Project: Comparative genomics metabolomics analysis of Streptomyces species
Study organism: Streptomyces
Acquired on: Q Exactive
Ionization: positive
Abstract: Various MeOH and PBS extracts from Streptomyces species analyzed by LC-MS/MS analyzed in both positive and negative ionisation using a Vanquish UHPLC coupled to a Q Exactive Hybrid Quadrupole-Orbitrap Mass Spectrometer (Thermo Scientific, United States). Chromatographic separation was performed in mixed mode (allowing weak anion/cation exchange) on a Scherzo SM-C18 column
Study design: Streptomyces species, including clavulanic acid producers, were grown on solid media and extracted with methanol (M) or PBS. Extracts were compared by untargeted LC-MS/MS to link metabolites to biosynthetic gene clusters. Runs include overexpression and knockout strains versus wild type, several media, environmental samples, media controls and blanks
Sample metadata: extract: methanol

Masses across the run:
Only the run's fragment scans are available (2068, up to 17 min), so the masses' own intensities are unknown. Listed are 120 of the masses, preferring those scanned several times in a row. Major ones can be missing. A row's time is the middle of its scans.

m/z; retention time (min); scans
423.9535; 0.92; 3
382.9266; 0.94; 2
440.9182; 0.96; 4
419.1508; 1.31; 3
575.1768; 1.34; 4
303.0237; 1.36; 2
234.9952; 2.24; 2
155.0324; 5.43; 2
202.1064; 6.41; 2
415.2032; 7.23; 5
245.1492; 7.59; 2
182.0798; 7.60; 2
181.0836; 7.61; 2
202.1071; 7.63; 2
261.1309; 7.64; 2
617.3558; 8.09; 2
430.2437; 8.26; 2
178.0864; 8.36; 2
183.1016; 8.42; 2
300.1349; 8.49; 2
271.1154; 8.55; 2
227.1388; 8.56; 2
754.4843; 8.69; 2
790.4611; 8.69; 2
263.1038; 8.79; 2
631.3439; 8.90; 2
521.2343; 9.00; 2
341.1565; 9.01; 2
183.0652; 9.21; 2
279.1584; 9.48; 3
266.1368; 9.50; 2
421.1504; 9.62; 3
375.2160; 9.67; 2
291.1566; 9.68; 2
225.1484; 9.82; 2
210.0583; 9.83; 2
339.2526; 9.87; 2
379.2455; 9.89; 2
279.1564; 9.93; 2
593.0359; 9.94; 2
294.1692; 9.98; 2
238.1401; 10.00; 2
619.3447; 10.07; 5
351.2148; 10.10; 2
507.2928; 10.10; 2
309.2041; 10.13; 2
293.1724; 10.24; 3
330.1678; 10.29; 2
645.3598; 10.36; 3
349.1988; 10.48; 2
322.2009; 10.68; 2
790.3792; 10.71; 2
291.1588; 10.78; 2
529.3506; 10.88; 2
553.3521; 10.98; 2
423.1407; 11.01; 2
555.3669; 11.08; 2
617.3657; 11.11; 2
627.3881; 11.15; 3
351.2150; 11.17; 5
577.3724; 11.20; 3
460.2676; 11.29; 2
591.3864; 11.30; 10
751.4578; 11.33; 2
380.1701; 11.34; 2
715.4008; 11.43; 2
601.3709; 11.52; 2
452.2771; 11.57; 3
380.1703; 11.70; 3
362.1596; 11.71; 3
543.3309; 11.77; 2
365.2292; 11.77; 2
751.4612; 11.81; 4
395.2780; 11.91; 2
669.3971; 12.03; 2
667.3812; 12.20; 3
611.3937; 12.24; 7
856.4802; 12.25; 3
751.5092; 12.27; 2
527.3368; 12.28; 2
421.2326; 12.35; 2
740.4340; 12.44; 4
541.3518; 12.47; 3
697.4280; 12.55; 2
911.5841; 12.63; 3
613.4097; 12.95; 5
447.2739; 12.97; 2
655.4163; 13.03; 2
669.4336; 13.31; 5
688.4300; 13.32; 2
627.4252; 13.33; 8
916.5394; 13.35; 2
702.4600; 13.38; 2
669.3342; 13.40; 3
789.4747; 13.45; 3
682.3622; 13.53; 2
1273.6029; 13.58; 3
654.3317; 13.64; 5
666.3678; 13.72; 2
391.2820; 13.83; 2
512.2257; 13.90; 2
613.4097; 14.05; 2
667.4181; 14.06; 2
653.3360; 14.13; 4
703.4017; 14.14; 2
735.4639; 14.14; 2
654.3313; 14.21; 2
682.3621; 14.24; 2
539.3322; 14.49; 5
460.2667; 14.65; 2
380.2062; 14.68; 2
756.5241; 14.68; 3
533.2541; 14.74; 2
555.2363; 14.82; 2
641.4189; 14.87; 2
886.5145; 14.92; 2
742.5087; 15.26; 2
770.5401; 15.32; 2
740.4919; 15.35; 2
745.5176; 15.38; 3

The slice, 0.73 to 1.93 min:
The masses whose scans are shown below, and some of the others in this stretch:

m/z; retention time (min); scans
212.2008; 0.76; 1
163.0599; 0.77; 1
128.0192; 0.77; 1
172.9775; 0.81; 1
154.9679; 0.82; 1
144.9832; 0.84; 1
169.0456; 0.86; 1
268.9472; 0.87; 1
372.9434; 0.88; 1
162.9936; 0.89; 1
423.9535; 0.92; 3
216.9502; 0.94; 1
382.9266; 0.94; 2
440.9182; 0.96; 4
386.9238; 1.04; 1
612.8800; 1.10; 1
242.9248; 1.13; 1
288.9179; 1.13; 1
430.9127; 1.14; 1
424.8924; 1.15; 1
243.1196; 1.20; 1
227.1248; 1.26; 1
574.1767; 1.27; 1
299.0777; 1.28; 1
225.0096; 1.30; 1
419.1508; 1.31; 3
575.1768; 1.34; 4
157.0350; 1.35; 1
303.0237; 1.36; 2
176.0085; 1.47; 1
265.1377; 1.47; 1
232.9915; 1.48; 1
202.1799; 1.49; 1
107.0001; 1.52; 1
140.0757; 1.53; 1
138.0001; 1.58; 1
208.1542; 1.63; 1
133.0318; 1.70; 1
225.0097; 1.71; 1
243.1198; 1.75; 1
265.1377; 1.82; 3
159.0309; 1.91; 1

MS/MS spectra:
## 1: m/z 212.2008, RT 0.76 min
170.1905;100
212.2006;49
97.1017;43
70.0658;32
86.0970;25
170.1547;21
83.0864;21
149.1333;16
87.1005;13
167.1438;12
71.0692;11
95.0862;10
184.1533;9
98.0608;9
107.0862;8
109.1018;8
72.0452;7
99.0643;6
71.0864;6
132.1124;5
Assigned product ions: 170.1905 C11H24N+, 97.1017 C7H13+. Ion C13H26NO+, likely [M+H]+ of C13H25NO; structure open.
Candidates for C13H25NO [M+H]+, with the chance of each:
N-undec-10-enylacetamide, C=CCCCCCCCCCNC(C)=O (0.16)
something else (0.84)

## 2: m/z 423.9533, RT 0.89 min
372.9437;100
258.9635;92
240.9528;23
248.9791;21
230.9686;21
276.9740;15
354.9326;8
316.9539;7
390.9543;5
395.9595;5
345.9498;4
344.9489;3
Reads as inorganic or metal-containing ion.

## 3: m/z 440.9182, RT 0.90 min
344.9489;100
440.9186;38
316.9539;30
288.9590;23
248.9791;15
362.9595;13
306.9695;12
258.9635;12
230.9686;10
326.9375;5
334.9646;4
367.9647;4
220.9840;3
Reads as inorganic or metal-containing ion.

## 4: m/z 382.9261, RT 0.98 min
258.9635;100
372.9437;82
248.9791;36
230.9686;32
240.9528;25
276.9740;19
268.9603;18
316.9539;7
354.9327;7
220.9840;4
Reads as inorganic or metal-containing ion.

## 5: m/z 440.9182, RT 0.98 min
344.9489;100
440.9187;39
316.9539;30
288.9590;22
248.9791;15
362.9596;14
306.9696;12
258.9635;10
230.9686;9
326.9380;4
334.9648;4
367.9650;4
Reads as inorganic or metal-containing ion.

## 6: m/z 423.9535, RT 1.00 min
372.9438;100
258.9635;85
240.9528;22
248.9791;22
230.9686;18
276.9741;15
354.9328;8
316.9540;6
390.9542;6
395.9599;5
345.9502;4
Reads as inorganic or metal-containing ion.

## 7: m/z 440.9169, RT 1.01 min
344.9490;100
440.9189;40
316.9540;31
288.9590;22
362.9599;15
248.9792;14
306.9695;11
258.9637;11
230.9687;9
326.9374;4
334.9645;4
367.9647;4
Reads as inorganic or metal-containing ion.

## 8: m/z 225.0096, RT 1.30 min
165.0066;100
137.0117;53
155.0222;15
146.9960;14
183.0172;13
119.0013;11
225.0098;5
Best ion formula, uncertain: C7H10KN2O2S+.

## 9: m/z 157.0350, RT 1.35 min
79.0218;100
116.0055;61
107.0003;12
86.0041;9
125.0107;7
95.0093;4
The ion is C4H13O2S2+.

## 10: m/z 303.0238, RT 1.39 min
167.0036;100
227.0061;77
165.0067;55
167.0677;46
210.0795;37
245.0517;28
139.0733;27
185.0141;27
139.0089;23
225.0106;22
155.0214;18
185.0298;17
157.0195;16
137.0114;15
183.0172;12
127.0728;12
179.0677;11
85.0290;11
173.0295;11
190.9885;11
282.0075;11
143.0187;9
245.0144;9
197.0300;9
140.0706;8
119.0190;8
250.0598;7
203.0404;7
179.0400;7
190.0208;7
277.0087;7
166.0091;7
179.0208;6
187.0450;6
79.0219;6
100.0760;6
By mass alone: 100.0760 C5H10NO+, 85.0290 C4H5O2+. No confident formula. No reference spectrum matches.

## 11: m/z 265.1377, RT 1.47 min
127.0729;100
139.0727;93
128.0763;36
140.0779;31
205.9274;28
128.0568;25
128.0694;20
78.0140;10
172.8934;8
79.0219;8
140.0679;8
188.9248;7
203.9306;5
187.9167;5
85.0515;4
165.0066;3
[M+H]+ of C7H12N12; best candidate, uncertain: Nc1nc(N)nc(NCNc2nc(N)nc(N)n2)n1.
Candidates for C7H12N12 [M+H]+, with the chance of each:
Nc1nc(N)nc(NCNc2nc(N)nc(N)n2)n1 (0.64)
something else (0.36)

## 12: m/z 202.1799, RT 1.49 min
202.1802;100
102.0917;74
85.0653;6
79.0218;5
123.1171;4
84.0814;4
Level 2: 4-Hydroxy-1-(2-hydroxyethyl)-2,2,6,6-tetramethylpiperidine | C11H23NO2 | [M+H]+ | CC1(C)CC(O)CC(C)(C)N1CCO

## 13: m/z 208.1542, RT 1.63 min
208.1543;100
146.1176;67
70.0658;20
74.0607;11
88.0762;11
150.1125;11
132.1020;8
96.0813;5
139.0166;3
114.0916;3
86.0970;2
Assigned product ions: 146.1176 C7H16NO2+, 74.0607 C3H8NO+, 70.0658 C4H8N+. The ion is C9H22NO4+.
Candidates for C9H22NO4 [M]+, with the chance of each:
tris(2-hydroxyethyl)-(2-hydroxypropyl)azanium, CC(O)C[N+](CCO)(CCO)CCO (0.19)
something else (0.81)

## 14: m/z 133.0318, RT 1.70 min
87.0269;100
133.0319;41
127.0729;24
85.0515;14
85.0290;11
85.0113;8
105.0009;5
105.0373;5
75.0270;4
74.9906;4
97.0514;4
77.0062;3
Peaks explained: 105.0009 C3H5O2S+, 87.0269 C4H7S+, 85.0290 C4H5O2+, 85.0113 C4H5S+. Ion C5H9O2S+, likely [M+H]+ of C5H8O2S; structure open.
Candidates for C5H8O2S [M+H]+, with the chance of each:
3-methylsulfanyloxolan-2-one, CSC1CCOC1=O (0.49)
C=CCOC(=O)SC (in silico) (0.04)
something else (0.47)

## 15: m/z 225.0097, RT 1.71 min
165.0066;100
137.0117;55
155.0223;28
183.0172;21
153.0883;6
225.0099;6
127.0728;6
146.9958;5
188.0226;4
Best ion formula, uncertain: C7H10KN2O2S+.

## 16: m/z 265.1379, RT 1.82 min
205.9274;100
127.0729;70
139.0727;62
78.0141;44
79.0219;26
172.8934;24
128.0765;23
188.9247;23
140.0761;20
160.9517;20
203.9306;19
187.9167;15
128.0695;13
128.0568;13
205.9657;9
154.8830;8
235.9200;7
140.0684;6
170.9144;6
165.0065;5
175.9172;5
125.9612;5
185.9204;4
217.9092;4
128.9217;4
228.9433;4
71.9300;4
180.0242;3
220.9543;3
Best ion formula, uncertain: C7H13N12+. Some main peaks are unassigned, so the spectrum may be mixed.

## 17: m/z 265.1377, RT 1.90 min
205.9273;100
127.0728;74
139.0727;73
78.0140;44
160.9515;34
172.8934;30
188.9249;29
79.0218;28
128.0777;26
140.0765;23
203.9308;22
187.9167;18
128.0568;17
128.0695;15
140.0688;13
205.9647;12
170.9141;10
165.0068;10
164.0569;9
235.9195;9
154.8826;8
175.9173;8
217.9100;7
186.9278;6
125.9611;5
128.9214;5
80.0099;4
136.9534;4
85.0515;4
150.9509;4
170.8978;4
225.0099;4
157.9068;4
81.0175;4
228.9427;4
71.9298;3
Best ion formula, uncertain: C7H13N12+. Some main peaks are unassigned, so the spectrum may be mixed.

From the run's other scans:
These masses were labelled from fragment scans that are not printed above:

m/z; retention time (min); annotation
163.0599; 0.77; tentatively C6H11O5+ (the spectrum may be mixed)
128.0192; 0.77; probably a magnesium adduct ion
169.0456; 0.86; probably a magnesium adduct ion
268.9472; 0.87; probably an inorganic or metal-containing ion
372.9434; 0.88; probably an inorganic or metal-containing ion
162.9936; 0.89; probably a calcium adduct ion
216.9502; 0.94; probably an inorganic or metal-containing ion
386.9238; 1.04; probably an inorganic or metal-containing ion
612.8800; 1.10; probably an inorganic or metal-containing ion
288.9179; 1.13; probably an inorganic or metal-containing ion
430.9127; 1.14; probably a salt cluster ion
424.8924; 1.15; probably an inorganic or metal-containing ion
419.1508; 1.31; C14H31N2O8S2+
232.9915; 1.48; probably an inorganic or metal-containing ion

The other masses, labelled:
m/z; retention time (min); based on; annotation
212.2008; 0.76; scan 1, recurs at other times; probably C13H25NO [M+H]+ (perhaps background, or a peak's tail)
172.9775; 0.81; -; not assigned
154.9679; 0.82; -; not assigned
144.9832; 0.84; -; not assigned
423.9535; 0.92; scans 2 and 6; probably an inorganic or metal-containing ion
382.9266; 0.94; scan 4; probably an inorganic or metal-containing ion
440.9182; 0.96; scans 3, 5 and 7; probably an inorganic or metal-containing ion
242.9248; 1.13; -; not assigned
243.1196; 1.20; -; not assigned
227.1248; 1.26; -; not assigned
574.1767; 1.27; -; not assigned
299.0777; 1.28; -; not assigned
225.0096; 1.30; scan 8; tentatively C7H10KN2O2S+
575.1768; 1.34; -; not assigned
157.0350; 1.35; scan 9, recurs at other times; C4H13O2S2+ (perhaps background, or a peak's tail)
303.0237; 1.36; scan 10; not assigned
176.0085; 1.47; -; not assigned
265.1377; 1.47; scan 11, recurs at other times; tentatively Nc1nc(N)nc(NCNc2nc(N)nc(N)n2)n1, C7H12N12 [M+H]+, usually a lab contaminant (perhaps background, or a peak's tail)
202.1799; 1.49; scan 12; putatively 4-Hydroxy-1-(2-hydroxyethyl)-2,2,6,6-tetramethylpiperidine, C11H23NO2 [M+H]+, usually a lab contaminant
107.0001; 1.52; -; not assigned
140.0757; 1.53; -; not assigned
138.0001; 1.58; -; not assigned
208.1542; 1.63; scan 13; C9H22NO4+
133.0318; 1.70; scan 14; probably C5H8O2S [M+H]+
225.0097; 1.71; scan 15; tentatively C7H10KN2O2S+
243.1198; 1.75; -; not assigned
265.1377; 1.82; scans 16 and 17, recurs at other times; tentatively C7H13N12+ (the spectrum may be mixed) (perhaps background, or a peak's tail)
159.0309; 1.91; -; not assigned